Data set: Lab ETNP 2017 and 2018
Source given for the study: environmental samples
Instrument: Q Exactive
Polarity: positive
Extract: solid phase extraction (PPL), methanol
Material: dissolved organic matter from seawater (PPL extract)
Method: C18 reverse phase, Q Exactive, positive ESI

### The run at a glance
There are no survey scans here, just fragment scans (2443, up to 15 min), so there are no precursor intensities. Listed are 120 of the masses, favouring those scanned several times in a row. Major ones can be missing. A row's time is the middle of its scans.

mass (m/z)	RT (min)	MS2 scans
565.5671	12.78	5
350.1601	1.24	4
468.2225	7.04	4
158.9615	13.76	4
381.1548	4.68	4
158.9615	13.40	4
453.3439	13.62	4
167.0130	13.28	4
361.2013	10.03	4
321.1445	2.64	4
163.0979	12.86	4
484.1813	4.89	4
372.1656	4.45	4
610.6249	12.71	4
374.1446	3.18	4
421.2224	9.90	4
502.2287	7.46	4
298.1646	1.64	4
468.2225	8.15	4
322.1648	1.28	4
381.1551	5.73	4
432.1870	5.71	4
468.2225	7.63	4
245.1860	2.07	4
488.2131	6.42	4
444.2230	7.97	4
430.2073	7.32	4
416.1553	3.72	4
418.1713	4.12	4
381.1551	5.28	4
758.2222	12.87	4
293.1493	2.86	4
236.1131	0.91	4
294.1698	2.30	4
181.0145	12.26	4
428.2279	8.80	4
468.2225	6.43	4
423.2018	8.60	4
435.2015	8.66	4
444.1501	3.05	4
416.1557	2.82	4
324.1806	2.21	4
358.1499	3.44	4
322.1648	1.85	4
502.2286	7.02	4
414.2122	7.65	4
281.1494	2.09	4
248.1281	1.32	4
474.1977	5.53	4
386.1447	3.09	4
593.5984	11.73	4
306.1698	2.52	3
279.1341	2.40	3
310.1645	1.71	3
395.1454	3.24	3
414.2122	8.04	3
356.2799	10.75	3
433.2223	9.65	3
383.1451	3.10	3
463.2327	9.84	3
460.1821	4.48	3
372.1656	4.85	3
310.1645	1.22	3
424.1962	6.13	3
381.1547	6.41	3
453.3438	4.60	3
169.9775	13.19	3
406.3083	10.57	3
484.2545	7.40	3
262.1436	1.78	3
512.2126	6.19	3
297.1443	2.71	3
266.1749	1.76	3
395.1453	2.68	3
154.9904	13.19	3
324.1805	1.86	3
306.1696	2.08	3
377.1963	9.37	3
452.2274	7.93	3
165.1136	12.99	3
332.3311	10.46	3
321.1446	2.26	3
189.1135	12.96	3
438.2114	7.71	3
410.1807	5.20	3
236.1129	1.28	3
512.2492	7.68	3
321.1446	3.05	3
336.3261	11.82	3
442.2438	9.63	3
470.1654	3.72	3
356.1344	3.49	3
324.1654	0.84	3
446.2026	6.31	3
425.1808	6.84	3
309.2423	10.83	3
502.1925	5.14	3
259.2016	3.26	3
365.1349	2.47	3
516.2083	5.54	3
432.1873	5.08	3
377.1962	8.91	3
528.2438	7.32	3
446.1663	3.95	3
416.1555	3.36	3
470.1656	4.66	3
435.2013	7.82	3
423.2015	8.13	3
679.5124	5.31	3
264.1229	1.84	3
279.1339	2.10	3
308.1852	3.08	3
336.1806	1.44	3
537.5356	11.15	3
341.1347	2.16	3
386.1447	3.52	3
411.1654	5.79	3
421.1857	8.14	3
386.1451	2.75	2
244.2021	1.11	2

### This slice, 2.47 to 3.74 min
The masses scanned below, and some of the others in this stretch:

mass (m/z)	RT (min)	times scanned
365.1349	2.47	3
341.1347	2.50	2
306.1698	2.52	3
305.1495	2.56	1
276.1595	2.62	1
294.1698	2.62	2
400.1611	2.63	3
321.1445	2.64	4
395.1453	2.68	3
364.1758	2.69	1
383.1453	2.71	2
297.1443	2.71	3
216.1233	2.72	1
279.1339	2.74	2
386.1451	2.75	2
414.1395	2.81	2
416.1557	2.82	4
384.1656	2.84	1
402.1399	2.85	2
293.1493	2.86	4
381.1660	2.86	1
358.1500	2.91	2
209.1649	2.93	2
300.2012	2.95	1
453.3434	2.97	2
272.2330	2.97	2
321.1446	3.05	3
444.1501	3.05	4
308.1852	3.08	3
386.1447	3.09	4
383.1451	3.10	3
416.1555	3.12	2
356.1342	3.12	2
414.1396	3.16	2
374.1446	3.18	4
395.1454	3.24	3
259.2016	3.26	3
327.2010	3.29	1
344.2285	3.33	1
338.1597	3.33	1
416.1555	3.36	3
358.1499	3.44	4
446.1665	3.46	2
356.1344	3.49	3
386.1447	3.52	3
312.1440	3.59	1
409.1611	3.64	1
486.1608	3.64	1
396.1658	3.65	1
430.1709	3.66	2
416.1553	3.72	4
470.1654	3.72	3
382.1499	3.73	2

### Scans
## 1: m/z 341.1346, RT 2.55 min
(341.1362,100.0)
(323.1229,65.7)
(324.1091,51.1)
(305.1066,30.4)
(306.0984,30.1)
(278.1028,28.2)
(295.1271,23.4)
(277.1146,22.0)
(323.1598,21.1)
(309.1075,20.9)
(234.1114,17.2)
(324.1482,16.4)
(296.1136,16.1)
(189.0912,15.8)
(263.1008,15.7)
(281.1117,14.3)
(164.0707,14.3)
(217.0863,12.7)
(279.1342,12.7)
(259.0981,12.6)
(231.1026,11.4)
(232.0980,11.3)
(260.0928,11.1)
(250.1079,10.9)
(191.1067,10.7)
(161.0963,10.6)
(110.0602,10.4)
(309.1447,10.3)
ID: Assigned product ions: 324.1091 C15H18NO7+, 323.1229 C15H19N2O6+. Composition C15H21N2O7+; not identified further.

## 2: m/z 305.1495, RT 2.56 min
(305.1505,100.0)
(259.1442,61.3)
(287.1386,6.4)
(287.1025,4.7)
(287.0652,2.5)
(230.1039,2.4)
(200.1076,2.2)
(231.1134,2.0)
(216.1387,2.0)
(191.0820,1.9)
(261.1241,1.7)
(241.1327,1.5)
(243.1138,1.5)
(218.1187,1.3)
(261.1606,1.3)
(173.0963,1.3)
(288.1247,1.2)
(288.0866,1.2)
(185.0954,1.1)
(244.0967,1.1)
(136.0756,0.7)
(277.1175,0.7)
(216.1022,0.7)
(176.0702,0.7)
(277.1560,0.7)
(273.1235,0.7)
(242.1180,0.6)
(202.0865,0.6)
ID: Fragment formulas: 287.1386 C16H19N2O3+, 259.1442 C15H19N2O2+. Composition C16H21N2O4+; not identified further.

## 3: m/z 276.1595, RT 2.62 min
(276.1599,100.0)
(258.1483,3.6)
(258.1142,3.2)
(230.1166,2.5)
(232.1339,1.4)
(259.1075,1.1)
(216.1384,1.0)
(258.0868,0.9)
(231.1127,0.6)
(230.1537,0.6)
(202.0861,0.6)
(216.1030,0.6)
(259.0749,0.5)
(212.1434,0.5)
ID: Peaks explained: 258.1483 C16H20NO2+, 230.1166 C14H16NO2+. Composition C16H22NO3+; not identified further.
Candidates for C16H21NO3 [M+H]+, with the chance of each:
Annotine, CC12CC34C5CCCN3CC=CC4(O)C1CC5OC2=O, p=0.12
O=C1CC2=C(CCCN3CCC4=CCC(O)CC423)CO1, p=0.04
Annotinine, CC1CC23C4CCCN2CC2OC2C13C1CC4OC1=O, p=0.03
none of these, p=0.81

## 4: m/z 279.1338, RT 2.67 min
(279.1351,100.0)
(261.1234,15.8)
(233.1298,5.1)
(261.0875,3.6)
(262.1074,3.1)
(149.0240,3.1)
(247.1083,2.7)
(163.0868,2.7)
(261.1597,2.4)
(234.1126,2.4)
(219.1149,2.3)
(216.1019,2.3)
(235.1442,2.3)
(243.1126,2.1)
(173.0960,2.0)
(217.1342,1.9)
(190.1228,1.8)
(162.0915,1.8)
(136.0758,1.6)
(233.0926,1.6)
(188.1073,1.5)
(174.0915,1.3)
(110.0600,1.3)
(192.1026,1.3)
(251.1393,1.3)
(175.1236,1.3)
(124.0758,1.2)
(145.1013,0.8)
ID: Composition C14H19N2O4+; not identified further.

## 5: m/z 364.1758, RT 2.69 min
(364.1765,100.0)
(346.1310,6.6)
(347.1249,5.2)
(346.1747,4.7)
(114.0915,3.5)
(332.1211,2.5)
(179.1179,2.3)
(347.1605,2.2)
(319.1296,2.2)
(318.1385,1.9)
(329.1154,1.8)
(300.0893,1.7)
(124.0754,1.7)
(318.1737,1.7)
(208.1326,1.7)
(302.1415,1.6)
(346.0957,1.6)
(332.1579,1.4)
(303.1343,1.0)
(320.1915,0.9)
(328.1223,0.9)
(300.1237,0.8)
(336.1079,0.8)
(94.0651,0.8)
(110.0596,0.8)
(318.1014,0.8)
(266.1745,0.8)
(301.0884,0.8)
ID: Small ions: 124.0754 C7H10NO+, 114.0915 C6H12NO+, 94.0651 C6H8N+.

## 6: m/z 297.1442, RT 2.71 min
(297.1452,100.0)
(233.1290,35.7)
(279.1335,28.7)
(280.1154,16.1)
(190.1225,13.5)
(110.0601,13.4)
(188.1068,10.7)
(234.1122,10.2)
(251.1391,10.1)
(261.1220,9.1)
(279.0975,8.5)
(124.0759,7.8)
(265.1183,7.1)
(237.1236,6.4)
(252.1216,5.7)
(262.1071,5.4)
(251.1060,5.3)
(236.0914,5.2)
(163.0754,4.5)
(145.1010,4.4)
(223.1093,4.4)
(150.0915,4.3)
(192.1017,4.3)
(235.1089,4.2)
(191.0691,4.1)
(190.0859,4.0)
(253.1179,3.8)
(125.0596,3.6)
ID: Assigned product ions: 279.1335 C14H19N2O4+, 234.1122 C13H16NO3+, 233.1290 C13H17N2O2+, 190.1225 C12H16NO+, 188.1068 C12H14NO+, 110.0601 C6H8NO+. Composition C14H21N2O5+; not identified further.

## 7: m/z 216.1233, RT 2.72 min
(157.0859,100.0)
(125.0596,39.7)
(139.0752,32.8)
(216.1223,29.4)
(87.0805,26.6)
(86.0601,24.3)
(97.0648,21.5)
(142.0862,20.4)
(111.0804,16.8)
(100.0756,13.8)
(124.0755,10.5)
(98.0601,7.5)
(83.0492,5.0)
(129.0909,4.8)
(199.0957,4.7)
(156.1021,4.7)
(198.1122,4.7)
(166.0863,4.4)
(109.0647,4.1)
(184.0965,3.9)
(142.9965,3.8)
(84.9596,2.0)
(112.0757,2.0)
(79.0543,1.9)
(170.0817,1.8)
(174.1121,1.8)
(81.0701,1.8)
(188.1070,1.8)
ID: Fragments: 157.0859 C8H13O3+, 125.0596 C7H9O2+. Composition C10H18NO4+; not identified further.

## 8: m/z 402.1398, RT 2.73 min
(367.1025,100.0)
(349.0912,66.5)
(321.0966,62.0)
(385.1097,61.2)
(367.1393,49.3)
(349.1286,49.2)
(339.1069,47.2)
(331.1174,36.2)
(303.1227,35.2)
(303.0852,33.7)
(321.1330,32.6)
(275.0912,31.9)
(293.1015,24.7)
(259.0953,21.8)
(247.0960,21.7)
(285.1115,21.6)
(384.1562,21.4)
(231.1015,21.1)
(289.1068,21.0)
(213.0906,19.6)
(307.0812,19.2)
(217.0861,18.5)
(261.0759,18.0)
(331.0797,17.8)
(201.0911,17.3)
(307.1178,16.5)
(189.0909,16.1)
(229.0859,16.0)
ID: C17H24NO10+; most likely C17H20O10 as [M+NH4]+. No structure assigned.

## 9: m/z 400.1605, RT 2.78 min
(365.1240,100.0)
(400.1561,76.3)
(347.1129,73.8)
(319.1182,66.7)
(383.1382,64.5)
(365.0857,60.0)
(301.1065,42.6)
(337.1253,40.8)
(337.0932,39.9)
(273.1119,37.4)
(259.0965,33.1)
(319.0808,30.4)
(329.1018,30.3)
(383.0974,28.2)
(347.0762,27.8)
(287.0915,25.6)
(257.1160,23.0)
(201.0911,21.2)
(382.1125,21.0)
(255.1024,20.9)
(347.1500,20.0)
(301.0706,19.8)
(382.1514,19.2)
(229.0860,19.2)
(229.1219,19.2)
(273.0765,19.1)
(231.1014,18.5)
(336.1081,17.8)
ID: Losses from the precursor: H2O + NH3 to 365.1240. Ranked ion formulas (unconfirmed): C18H26NO9+ 0.77. If C18H26NO9+: fragment formulas: 365.1240 C18H21O8+, 347.1129 C18H19O7+, 319.1182 C17H19O6+.

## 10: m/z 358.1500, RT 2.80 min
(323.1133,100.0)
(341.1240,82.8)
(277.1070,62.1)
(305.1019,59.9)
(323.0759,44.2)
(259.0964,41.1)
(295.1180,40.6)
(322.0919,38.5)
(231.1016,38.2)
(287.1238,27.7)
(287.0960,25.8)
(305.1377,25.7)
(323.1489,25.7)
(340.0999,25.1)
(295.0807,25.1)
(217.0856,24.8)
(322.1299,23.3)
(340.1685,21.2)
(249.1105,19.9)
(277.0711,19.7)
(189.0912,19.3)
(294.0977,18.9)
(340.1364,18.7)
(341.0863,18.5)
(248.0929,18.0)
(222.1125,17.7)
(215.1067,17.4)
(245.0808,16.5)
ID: Composition C16H24NO8+; not identified further.

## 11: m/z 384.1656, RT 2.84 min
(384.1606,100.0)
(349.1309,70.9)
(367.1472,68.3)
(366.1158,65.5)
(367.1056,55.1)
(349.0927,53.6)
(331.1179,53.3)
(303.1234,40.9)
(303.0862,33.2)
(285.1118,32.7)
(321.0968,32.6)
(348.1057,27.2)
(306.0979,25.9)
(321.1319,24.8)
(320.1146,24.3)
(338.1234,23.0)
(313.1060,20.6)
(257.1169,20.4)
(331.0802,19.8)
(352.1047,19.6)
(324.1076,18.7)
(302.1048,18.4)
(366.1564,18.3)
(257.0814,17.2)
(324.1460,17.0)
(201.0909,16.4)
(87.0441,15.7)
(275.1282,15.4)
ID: Losses from the precursor: C2H6O to 338.1234. Small ions: 87.0441 C4H7O2+.

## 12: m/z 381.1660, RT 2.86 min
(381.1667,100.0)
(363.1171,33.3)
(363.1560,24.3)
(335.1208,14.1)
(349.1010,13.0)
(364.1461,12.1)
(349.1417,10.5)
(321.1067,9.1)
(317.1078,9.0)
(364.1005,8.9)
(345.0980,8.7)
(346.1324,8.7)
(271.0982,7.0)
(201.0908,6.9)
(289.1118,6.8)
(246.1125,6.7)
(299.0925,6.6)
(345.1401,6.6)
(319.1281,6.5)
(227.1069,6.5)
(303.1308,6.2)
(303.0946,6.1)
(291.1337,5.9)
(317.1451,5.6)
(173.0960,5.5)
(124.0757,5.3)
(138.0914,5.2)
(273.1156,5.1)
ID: Losses from the precursor: H2O to 363.1560. Small ions: 138.0914 C8H12NO+, 124.0757 C7H10NO+.

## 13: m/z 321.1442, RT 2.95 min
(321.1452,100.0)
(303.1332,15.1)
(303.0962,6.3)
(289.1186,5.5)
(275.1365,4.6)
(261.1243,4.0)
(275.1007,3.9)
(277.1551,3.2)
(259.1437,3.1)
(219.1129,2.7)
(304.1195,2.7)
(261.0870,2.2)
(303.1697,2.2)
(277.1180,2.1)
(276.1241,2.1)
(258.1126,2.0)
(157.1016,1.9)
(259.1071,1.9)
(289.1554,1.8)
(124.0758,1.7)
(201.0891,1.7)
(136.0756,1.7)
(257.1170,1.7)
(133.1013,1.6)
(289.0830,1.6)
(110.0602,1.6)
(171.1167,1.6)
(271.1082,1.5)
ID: Losses from the precursor: H2O to 303.1332, CH4O to 289.1186, CO2 to 277.1551. Composition C16H21N2O5+; not identified further. A better scan would help confirm this.
Candidates for C16H20N2O5 [M+H]+, with the chance of each:
COCCNC(=O)c1onc(-c2ccc(OC)cc2)c1C(C)O, p=0.09
COCCNC(=O)c1c(-c2ccc(OC)cc2)noc1C(C)O, p=0.03
none of these, p=0.88

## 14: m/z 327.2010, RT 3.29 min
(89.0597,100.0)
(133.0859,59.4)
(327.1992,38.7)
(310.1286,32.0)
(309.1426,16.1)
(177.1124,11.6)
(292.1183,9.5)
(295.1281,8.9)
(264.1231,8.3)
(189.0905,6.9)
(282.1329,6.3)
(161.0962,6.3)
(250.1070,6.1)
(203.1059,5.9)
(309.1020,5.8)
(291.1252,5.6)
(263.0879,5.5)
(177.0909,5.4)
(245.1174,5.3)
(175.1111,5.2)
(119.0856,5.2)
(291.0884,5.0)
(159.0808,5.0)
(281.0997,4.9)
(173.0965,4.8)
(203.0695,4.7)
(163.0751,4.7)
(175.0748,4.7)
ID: Fragments: 177.1124 C8H17O4+, 161.0962 C11H13O+, 133.0859 C6H13O3+, 89.0597 C4H9O2+. [M+H]+ of C14H30O8; a weak lead is heptaethylene glycol, OCCOCCOCCOCCOCCOCCOCCO or something close to it.
Candidates for C14H30O8 [M+H]+, with the chance of each:
heptaethylene glycol, OCCOCCOCCOCCOCCOCCOCCO, p=0.14
none of these, p=0.86

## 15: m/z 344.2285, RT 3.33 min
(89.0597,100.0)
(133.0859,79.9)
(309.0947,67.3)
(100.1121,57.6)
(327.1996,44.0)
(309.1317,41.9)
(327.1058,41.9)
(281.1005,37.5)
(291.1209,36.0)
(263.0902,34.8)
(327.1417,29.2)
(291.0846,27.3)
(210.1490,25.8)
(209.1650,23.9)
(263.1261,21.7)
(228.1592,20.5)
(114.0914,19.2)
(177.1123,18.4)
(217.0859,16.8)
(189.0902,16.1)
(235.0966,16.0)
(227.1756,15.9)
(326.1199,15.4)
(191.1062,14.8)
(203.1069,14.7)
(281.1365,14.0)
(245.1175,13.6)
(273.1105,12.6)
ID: Comes out with scan 14, and together they fit one molecule, C14H30O8, as [M+H]+ there and [M+NH4]+ here. That would make the ion C14H34NO8+.

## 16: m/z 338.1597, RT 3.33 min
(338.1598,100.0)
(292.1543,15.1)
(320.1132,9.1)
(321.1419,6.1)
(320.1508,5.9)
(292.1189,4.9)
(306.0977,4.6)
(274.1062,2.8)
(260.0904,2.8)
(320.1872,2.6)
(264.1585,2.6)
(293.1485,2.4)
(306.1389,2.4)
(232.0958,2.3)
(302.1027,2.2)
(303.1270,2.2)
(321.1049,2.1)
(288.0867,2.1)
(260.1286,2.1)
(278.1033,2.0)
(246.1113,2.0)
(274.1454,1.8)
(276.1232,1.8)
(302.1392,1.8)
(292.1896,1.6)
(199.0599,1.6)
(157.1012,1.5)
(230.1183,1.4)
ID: Losses from the precursor: 2 H2O to 302.1392, CH2O2 to 292.1543, C2H6O to 292.1189, C2H2O3 to 264.1585. Tentative composition C17H24NO6+. A better scan would help confirm this.

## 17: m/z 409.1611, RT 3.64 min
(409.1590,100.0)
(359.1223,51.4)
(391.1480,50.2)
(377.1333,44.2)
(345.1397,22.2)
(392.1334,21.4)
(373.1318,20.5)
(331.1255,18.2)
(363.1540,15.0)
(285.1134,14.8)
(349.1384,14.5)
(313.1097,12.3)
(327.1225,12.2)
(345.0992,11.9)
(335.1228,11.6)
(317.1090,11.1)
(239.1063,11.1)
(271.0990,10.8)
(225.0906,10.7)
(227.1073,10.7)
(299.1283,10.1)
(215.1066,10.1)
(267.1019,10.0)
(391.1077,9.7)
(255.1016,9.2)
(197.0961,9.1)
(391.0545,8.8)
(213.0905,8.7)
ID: Losses from the precursor: NH3 to 392.1334.

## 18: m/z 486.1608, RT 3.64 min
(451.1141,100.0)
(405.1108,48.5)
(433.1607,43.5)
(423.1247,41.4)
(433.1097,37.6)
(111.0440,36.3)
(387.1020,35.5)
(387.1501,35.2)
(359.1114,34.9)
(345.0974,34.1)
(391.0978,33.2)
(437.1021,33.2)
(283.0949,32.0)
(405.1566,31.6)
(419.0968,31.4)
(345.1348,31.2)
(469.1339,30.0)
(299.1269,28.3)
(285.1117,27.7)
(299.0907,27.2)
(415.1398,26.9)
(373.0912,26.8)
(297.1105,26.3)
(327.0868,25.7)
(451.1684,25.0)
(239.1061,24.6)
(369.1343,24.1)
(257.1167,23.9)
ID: Losses from the precursor: NH3 to 469.1339. Composition C21H28NO12+; not identified further. A better scan would help confirm this.

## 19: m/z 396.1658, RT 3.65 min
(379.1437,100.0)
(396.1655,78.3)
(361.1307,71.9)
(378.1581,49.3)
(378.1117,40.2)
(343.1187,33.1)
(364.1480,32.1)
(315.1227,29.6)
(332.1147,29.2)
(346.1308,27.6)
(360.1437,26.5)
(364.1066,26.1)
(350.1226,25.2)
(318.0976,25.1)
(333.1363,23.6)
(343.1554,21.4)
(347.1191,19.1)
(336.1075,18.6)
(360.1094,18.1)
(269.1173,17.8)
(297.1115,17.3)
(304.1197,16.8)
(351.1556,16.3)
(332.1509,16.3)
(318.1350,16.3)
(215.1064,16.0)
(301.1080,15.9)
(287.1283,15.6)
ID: Losses from the precursor: 2 H2O to 360.1437. Composition C19H26NO8+; not identified further. A better scan would help confirm this.

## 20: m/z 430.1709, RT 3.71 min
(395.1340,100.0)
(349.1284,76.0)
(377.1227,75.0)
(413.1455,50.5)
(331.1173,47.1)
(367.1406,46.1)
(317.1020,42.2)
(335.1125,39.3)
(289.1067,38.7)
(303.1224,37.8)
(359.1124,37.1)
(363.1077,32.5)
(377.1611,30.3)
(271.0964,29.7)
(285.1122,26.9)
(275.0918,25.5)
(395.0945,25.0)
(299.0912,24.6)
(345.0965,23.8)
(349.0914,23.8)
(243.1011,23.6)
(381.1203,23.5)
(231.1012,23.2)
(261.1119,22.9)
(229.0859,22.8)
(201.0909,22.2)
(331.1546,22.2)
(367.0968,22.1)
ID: C19H28NO10+; most likely C19H24O10 as [M+NH4]+. No structure assigned.

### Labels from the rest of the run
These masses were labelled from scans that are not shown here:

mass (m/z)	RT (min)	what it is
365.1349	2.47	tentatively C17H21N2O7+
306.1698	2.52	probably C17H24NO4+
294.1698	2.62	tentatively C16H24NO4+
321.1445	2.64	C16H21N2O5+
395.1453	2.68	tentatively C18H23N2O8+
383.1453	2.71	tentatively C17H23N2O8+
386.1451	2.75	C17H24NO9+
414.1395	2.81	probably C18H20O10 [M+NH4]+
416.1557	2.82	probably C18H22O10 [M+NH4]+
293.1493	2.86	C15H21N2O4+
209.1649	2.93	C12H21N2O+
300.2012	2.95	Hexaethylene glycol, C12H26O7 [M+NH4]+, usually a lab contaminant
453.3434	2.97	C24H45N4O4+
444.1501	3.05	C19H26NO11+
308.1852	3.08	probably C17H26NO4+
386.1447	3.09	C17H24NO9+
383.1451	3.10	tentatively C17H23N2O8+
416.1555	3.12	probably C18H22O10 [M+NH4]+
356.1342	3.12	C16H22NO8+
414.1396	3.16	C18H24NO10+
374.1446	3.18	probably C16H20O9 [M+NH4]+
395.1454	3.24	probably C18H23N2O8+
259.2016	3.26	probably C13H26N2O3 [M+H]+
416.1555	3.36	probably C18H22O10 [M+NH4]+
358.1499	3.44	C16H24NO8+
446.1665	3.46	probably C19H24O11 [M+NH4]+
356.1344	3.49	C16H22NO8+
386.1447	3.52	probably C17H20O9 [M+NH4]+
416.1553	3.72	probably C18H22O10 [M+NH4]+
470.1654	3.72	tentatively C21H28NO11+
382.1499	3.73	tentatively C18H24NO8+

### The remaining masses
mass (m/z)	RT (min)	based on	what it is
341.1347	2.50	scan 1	C15H21N2O7+
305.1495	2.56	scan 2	C16H21N2O4+
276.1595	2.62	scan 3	C16H22NO3+
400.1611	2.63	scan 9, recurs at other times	no label (perhaps background, or a peak's tail)
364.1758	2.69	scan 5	no label
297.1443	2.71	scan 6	C14H21N2O5+
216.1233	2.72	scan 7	C10H18NO4+
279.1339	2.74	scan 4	C14H19N2O4+
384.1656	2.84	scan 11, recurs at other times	no label (perhaps background, or a peak's tail)
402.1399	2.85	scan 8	probably C17H20O10 [M+NH4]+
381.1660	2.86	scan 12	no label
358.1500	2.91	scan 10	C16H24NO8+
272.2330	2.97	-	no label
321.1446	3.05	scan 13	probably C16H21N2O5+
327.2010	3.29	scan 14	tentatively heptaethylene glycol or an isomer, C14H30O8 [M+H]+, usually a lab contaminant
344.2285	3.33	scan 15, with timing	probably [M+NH4]+ of the molecule that gives 327.2010 (tentatively heptaethylene glycol or an isomer), usually a lab contaminant
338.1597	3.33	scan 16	tentatively C17H24NO6+
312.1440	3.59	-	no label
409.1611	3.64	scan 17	no label
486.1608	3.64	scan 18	probably C21H28NO12+
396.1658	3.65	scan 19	probably C19H26NO8+
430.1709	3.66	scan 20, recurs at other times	probably C19H24O10 [M+NH4]+ (perhaps background, or a peak's tail)

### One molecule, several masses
- At 3.29 min, 2 masses probably come from one molecule, tentatively heptaethylene glycol or an isomer (C14H30O8), usually a lab contaminant: 327.2010 [M+H]+ and 344.2285 [M+NH4]+.